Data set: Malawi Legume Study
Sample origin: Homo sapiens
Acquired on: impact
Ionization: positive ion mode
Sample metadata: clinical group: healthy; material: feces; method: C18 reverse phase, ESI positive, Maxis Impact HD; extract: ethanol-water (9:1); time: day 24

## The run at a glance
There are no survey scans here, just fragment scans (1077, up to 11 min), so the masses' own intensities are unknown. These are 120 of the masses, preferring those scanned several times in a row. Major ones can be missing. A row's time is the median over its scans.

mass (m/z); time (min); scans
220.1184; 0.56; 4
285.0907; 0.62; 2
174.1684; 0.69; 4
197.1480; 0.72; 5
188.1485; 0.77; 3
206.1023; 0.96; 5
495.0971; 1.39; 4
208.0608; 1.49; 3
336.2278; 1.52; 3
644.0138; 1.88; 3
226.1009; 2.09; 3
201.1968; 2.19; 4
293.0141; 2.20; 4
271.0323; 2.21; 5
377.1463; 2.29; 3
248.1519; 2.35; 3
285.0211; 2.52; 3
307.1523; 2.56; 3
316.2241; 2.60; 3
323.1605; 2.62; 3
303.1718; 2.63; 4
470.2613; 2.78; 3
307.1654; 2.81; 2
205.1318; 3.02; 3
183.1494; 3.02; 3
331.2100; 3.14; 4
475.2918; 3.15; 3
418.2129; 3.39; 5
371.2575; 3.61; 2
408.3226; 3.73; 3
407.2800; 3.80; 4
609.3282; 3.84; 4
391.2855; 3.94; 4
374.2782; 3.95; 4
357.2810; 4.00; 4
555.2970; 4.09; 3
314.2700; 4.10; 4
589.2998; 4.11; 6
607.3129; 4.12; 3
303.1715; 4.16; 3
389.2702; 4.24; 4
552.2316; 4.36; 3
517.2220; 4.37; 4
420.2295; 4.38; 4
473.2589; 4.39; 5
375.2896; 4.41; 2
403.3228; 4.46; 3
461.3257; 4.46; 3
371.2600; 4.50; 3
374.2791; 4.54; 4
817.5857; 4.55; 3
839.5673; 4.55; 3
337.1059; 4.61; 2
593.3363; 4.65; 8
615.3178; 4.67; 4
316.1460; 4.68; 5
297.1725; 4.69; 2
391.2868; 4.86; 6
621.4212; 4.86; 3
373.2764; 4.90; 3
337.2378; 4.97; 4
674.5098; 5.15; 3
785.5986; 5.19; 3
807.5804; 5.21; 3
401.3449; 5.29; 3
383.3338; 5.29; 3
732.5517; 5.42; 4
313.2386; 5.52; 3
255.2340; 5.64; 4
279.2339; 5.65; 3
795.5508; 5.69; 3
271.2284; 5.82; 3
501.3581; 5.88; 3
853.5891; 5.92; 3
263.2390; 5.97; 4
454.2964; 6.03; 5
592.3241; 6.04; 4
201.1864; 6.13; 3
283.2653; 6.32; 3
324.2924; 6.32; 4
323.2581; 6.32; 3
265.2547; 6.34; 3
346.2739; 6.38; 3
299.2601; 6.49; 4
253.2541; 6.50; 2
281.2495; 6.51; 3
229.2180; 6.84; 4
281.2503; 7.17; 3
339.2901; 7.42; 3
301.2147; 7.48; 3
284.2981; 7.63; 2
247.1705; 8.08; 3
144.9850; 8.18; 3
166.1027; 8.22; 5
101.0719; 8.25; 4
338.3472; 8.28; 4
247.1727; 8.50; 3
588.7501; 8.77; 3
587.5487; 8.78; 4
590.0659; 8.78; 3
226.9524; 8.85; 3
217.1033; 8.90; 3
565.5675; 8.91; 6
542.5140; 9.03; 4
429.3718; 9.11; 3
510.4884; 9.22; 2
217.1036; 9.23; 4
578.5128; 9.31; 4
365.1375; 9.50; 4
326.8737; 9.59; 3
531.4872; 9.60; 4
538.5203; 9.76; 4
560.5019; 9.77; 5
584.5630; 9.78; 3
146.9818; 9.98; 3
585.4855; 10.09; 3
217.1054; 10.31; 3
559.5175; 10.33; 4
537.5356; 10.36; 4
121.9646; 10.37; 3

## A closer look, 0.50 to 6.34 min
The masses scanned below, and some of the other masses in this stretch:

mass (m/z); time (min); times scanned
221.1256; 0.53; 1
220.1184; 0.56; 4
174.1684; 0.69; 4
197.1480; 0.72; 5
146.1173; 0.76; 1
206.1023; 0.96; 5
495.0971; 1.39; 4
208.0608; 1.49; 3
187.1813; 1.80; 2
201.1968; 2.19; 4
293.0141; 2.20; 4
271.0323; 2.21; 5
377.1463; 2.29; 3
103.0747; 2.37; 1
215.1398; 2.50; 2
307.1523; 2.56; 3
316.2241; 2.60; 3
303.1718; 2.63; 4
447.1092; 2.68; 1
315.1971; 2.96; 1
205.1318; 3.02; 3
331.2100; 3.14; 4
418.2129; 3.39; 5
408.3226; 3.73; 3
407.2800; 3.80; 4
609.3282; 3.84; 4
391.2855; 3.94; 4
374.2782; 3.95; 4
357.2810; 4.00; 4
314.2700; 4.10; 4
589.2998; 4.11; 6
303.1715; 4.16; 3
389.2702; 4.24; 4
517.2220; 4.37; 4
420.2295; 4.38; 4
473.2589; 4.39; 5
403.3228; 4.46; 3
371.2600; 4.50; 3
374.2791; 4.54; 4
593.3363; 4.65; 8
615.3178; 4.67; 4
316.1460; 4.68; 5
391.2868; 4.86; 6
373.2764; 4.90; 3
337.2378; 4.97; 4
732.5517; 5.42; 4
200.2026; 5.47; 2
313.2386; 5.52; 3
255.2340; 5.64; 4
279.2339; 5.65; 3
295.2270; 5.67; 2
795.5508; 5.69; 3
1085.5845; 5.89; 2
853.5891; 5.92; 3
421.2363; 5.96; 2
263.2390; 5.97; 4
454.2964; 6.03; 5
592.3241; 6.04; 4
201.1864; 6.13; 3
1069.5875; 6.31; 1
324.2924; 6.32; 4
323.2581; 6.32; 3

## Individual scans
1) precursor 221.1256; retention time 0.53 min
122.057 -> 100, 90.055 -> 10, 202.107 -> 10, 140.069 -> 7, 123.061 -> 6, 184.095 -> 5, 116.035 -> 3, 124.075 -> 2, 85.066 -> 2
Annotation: Composition C10H18N2NaO2+; not identified further. Estimated probability 0.92.
Fragment ions:
  122.057: C5H9NNaO+ (C5H9NO lost)
  90.055: C3H8NO2+ (C7H10NNa lost)

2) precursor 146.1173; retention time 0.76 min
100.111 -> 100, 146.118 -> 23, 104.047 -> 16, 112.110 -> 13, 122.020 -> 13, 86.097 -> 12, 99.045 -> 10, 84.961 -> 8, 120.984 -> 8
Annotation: Composition C7H16NO2+; not identified further. Estimated probability 0.97. Likely class: Carboxylic acids and derivatives.
Fragment ions:
  146.118: C7H16NO2+ (precursor)
  100.111: C6H14N+ (CH2O2 lost)
  86.097: C5H12N+ (C2H4O2 lost)

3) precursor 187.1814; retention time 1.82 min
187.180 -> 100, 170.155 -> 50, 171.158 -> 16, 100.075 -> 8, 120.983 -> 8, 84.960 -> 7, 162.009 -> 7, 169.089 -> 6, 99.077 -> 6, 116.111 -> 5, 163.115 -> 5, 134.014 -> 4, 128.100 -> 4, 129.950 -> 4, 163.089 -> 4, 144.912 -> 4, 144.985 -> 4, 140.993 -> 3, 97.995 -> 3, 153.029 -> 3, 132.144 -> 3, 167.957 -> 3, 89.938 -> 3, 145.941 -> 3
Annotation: C10H23N2O+; most likely C10H22N2O as [M+H]+. No structure assigned. Estimated probability 0.90.
Fragment ions:
  187.180: C10H23N2O+ (precursor)
  170.155: C10H20NO+ (NH3 lost)
  100.075: C5H10NO+ (C5H13N lost)
Structure candidates for C10H22N2O [M+H]+, most likely first:
  putrescine-C6:0, CCCCCC(=O)NCCCCN (in silico) (8%)
  N-(3-aminopropyl)heptanamide, CCCCCCC(=O)NCCCN (in silico) (3%)
  something else (89%)

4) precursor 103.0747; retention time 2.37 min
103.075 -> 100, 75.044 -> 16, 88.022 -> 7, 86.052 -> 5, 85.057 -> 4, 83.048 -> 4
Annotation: Composition C5H11O2+; not identified further. A better scan would help confirm this.

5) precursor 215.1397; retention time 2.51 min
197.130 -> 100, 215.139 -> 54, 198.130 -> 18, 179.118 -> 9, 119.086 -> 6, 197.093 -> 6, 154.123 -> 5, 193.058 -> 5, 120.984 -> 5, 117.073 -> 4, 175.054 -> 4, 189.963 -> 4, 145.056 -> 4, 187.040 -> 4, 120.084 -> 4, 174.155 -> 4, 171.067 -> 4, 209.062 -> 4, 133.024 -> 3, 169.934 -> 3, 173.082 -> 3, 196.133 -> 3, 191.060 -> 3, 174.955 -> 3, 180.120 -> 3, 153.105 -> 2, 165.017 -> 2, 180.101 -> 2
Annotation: [M+H]+ of C10H18N2O3; best candidate, uncertain: Dethiobiotin, CC1NC(=O)NC1CCCCCC(=O)O. Estimated probability 0.56.
Fragment ions:
  215.139: C10H19N2O3+ (precursor)
  197.130: C10H17N2O2+ (H2O lost)
  179.118: C10H15N2O+ (2 H2O lost)
  154.123: C9H16NO+ (CH3NO2 lost)
  119.086: C9H11+
Structure candidates for C10H18N2O3 [M+H]+, most likely first:
  Dethiobiotin, CC1NC(=O)NC1CCCCCC(=O)O (56%)
  something else (44%)

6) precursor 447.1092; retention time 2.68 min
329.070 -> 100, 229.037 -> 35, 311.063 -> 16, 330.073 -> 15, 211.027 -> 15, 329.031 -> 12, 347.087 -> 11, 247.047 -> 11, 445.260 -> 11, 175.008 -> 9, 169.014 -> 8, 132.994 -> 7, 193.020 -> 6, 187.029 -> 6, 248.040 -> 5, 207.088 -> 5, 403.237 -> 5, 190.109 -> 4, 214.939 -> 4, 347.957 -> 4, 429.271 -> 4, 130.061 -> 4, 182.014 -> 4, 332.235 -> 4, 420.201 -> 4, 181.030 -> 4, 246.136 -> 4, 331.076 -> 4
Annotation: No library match. Candidate ion formulas, none certain: C17H23N2O10S+, score 0.11.

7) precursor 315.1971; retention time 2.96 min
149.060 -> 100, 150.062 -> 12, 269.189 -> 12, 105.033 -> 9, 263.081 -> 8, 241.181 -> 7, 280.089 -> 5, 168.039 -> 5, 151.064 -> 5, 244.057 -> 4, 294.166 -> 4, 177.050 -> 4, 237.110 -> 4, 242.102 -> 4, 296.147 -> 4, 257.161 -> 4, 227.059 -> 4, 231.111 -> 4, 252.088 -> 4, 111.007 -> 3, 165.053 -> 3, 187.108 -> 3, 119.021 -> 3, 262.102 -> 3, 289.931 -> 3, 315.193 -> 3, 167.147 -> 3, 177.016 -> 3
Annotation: Composition C20H27O3+; not identified further. Estimated probability 0.94.
Fragment ions:
  315.193: C20H27O3+ (precursor)
  269.189: C19H25O+ (CH2O2 lost)
  149.060: C9H9O2+ (C11H18O lost)
  105.033: C7H5O+
Structure candidates for C20H26O3 [M+H]+, most likely first:
  Estradiol acetate, CC(=O)Oc1ccc2c(c1)CCC1C2CCC2(C)C(O)CCC12 (11%)
  something else (89%)

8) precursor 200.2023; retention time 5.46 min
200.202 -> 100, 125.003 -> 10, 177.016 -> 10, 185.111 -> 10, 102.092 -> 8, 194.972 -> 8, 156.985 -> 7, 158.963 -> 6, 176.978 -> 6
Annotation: Ion formula probably C12H26NO+.

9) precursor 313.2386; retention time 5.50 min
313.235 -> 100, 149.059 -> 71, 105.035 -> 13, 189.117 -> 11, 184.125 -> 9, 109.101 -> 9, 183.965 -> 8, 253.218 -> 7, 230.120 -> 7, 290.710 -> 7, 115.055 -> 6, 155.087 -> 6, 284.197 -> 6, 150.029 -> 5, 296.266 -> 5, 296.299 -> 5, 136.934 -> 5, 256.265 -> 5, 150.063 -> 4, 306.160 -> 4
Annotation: Ion formula probably C18H33O4+. A better scan would help confirm this. Estimated probability 0.84.
Fragment ions:
  313.235: C18H33O4+ (precursor)
  253.218: C16H29O2+ (C2H4O2 lost)
  155.087: C12H11+
  149.059: C9H9O2+
  115.055: C9H7+
  109.101: C8H13+
  105.035: C7H5O+

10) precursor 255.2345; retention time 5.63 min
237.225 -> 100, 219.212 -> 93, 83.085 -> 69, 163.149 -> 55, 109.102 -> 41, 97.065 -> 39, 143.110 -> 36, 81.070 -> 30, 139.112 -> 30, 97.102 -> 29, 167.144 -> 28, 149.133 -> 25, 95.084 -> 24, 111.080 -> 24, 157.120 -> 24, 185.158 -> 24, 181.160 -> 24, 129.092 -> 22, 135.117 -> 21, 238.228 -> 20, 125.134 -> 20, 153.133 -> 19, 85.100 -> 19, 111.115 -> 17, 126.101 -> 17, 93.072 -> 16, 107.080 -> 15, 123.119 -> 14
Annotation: Composition C16H31O2+; not identified further. Estimated probability 1.00.
Fragment ions:
  219.212: C16H27+ (2 H2O lost)
  181.160: C12H21O+ (C4H10O lost)
  167.144: C11H19O+ (C5H12O lost)
  139.112: C9H15O+ (C7H16O lost)
  135.117: C10H15+
  129.092: C7H13O2+ (C9H18 lost)
  125.134: C9H17+ (C7H14O2 lost)
  123.119: C9H15+ (C7H16O2 lost)
  111.080: C7H11O+ (C9H20O lost)
  109.102: C8H13+ (C8H18O2 lost)
  97.102: C7H13+ (C9H18O2 lost)
  97.065: C6H9O+ (C10H22O lost)
  95.084: C7H11+ (C9H20O2 lost)
  85.100: C6H13+ (C10H18O2 lost)
  83.085: C6H11+ (C10H20O2 lost)
  81.070: C6H9+ (C10H22O2 lost)

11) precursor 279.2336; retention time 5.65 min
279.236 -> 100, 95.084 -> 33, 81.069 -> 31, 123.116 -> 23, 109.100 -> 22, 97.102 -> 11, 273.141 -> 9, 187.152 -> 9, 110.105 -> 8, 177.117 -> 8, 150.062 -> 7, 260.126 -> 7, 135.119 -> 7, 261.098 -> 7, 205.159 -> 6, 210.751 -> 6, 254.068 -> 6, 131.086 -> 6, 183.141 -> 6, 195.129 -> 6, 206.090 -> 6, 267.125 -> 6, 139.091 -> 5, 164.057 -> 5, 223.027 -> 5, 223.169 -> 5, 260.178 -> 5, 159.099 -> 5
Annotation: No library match. Candidate ion formulas, none certain: C18H31O2+, score 0.44. Neutral losses: C4H8 to 223.169. By mass alone: 97.102 C7H13+.

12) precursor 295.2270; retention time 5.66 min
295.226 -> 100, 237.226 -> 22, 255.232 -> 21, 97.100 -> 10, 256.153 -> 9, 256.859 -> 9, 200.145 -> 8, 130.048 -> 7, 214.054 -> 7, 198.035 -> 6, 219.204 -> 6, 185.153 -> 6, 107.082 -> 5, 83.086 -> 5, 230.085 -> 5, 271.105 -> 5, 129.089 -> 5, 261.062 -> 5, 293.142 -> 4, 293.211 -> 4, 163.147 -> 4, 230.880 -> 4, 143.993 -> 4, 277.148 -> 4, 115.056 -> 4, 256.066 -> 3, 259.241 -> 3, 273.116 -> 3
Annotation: Ion formula probably C18H31O3+. A better scan would help confirm this.

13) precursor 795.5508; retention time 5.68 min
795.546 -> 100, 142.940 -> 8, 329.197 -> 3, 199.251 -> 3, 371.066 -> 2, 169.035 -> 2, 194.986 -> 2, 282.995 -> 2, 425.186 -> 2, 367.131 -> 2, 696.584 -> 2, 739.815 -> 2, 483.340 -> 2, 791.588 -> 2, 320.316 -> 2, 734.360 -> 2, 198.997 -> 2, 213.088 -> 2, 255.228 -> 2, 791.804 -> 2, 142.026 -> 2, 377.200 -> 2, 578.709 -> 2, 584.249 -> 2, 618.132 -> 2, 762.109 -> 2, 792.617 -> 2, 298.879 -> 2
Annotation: Ion formula probably C39H80NaO14+. This ion alone may not settle the call.

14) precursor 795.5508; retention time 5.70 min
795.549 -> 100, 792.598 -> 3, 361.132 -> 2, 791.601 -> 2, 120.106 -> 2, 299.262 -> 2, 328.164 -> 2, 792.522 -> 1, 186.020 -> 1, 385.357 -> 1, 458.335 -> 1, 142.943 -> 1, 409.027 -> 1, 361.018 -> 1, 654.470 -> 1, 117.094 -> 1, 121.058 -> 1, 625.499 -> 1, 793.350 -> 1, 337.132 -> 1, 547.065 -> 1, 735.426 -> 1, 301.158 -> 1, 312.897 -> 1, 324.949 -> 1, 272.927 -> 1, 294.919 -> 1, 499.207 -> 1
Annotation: Ion formula probably C39H80NaO14+. This ion alone may not settle the call.

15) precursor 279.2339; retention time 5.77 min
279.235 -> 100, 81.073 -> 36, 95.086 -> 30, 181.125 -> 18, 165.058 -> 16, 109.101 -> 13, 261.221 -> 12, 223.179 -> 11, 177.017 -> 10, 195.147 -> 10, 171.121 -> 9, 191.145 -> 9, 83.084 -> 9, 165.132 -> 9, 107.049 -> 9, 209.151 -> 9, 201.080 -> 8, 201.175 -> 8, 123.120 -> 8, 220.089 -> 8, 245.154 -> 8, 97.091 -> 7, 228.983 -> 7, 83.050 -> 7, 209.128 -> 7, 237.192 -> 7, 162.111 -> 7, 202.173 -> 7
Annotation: Ion formula probably C18H31O2+.

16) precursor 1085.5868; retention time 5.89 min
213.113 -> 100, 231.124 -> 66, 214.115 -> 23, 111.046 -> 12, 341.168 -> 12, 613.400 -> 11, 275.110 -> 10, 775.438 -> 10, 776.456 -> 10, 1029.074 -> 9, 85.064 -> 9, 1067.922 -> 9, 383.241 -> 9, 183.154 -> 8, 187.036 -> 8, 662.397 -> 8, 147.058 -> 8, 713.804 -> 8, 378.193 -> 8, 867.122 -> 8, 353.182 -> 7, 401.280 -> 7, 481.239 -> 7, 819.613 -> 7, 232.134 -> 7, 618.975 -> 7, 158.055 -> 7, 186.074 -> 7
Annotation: C51H89O24+; most likely C51H88O24 as [M+H]+. No structure assigned. Estimated probability 0.87. Likely class: Organooxygen compounds. A better scan would help confirm this.
Fragment ions:
  775.438: C35H67O18+
  613.400: C33H57O10+
  401.280: C29H37O+
  353.182: C15H29O9+
  231.124: C11H19O5+
  213.113: C11H17O4+
  111.046: C6H7O2+
  85.064: C5H9O+

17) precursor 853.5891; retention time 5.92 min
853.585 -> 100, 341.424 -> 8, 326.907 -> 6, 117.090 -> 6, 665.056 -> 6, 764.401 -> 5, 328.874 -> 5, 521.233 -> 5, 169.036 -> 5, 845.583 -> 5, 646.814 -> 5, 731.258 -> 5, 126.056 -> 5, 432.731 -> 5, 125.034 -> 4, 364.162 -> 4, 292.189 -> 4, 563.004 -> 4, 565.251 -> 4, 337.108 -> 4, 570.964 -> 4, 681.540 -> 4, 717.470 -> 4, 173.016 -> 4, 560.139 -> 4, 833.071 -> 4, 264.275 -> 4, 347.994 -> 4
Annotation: Composition C42H86NaO15+; not identified further. This ion alone may not settle the call.

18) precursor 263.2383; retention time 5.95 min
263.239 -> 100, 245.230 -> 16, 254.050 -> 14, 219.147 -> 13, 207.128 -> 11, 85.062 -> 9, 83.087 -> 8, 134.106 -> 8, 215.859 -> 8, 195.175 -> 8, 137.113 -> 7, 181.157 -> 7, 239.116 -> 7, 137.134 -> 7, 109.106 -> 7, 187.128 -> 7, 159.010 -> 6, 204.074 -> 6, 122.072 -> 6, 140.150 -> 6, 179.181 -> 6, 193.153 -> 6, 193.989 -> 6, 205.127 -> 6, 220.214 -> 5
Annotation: Composition C18H31O+; not identified further. A better scan would help confirm this.

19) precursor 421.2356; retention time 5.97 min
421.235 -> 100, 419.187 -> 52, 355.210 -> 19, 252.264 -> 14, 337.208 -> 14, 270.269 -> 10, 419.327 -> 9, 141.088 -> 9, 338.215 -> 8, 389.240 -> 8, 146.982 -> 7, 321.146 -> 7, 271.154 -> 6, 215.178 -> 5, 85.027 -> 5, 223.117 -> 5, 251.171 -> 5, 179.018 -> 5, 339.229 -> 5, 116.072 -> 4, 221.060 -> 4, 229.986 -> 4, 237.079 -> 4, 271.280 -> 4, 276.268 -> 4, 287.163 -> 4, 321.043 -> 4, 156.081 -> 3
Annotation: Ion formula probably C18H39NaO7P+.

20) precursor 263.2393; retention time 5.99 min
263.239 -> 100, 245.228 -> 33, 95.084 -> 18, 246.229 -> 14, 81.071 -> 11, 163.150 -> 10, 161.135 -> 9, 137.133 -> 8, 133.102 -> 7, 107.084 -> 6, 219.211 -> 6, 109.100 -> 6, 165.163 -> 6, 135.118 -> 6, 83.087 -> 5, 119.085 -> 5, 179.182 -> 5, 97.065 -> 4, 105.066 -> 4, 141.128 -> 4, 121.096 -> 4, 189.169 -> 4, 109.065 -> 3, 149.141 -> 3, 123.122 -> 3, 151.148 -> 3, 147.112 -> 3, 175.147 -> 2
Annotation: C18H31O+; most likely C18H32O2 as [M+H-H2O]+. No structure assigned. Estimated probability 0.79. Likely class: Fatty Acyls.
Fragment ions:
  263.239: C18H31O+ (precursor)
  245.228: C18H29+ (H2O lost)
  219.211: C16H27+ (C2H4O lost)
  175.147: C13H19+ (C5H12O lost)
  165.163: C12H21+ (C6H10O lost)
  151.148: C11H19+ (C7H12O lost)
  141.128: C9H17O+ (C9H14 lost)
  137.133: C10H17+ (C8H14O lost)
  135.118: C10H15+ (C8H16O lost)
  133.102: C10H13+ (C8H18O lost)
  119.085: C9H11+ (C9H20O lost)
  109.100: C8H13+ (C10H18O lost)
  109.065: C7H9O+ (C11H22 lost)
  107.084: C8H11+ (C10H20O lost)
  97.065: C6H9O+ (C12H22 lost)
  95.084: C7H11+ (C11H20O lost)
  83.087: C6H11+ (C12H20O lost)
  81.071: C6H9+ (C12H22O lost)

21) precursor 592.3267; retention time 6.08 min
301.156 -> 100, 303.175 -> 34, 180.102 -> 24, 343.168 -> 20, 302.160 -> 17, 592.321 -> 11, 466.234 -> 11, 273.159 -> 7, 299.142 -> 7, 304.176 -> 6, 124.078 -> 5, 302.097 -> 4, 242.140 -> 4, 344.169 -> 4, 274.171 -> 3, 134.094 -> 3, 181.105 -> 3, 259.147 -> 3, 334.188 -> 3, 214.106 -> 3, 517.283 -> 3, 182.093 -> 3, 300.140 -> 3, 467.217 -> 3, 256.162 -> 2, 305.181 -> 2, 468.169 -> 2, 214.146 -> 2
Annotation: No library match. Candidate ion formulas, none certain: C35H46NO7+, score 0.08.

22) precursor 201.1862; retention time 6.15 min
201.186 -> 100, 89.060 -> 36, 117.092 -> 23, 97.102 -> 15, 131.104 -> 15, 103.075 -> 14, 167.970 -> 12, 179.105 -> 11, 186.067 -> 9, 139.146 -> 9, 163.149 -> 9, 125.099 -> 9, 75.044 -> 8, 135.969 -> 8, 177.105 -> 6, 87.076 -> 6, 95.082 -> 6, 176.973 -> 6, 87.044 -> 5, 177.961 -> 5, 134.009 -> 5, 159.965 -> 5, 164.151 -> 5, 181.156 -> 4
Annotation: C12H25O2+; most likely C12H24O2 as [M+H]+. No structure assigned.

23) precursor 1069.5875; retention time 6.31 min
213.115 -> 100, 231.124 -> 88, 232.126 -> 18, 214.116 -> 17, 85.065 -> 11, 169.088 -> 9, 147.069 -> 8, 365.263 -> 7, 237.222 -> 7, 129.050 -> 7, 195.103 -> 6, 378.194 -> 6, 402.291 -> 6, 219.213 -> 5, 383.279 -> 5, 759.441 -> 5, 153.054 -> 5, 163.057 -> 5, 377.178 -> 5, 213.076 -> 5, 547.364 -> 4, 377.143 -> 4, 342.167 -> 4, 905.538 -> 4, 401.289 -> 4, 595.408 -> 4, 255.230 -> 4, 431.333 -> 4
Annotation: C51H89O23+; most likely C51H88O23 as [M+H]+. No structure assigned. Estimated probability 0.90. Likely class: Organooxygen compounds.
Fragment ions:
  759.441: C35H67O17+
  383.279: C22H39O5+
  237.222: C16H29O+
  231.124: C11H19O5+
  219.213: C16H27+
  213.115: C11H17O4+
  213.076: C10H13O5+
  195.103: C11H15O3+
  169.088: C9H13O3+
  153.054: C8H9O3+
  85.065: C5H9O+

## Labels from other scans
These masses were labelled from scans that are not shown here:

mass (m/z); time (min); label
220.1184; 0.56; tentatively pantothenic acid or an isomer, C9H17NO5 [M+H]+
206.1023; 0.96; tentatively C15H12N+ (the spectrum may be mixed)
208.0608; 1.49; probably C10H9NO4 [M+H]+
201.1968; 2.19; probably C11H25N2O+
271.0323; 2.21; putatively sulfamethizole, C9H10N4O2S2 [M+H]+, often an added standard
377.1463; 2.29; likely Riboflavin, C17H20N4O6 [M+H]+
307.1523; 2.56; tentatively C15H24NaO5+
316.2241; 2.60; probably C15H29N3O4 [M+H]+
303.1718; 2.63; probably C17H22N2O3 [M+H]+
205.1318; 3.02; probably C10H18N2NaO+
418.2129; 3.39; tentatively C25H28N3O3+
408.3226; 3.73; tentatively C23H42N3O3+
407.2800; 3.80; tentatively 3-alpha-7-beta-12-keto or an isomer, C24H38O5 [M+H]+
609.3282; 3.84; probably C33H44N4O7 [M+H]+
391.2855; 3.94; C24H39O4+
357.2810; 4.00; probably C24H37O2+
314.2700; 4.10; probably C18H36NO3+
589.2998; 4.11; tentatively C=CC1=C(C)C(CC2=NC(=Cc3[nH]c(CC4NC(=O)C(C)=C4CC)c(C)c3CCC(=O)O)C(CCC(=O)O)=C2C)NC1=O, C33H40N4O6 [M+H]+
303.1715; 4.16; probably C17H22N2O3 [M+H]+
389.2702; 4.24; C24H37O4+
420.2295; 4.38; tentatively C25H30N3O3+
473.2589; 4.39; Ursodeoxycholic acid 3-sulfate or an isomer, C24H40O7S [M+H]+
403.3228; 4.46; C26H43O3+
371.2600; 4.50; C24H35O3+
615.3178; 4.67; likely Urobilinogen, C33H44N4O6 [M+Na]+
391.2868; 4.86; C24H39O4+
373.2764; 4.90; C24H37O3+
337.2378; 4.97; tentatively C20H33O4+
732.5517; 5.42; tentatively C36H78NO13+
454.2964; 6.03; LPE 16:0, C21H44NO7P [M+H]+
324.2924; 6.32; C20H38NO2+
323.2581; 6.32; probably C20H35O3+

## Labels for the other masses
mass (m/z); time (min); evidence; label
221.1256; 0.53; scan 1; C10H18N2NaO2+
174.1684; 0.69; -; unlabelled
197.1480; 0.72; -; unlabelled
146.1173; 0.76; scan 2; C7H16NO2+
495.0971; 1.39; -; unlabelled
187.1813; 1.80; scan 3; probably C10H22N2O [M+H]+
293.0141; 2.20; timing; probably [M+Na]+ of the molecule that gives 271.0323 (putatively sulfamethizole), often an added standard
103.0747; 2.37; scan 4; probably C5H11O2+
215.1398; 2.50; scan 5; tentatively Dethiobiotin, C10H18N2O3 [M+H]+
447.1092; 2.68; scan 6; unlabelled
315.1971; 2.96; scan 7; C20H27O3+
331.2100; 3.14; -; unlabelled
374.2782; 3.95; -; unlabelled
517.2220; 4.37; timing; probably [M+2Na-H]+ of the molecule that gives 473.2589 (Ursodeoxycholic acid 3-sulfate or an isomer)
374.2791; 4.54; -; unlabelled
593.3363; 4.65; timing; probably [M+H]+ of the molecule that gives 615.3178 (likely Urobilinogen)
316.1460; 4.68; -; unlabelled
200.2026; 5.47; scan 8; tentatively C12H26NO+
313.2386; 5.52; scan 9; tentatively C18H33O4+
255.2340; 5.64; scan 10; C16H31O2+
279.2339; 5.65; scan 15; tentatively C18H31O2+
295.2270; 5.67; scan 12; tentatively C18H31O3+
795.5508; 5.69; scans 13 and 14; tentatively C39H80NaO14+
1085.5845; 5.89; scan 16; probably C51H88O24 [M+H]+
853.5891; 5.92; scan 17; probably C42H86NaO15+
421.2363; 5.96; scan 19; tentatively C18H39NaO7P+
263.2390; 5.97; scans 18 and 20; probably C18H32O2 [M+H-H2O]+
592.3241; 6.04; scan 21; unlabelled
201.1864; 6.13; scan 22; probably C12H24O2 [M+H]+
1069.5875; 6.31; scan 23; probably C51H88O23 [M+H]+

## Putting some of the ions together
- At 2.21 min, 2 masses probably come from one molecule, putatively sulfamethizole (C9H10N4O2S2), often an added standard: 271.0323 [M+H]+ and 293.0141 [M+Na]+.
- At 4.39 min, 2 masses probably come from one molecule, Ursodeoxycholic acid 3-sulfate or an isomer (C24H40O7S): 473.2589 [M+H]+ and 517.2220 [M+2Na-H]+.
- At 4.67 min, 2 masses probably come from one molecule, likely Urobilinogen (C33H44N4O6): 615.3178 [M+Na]+ and 593.3363 [M+H]+.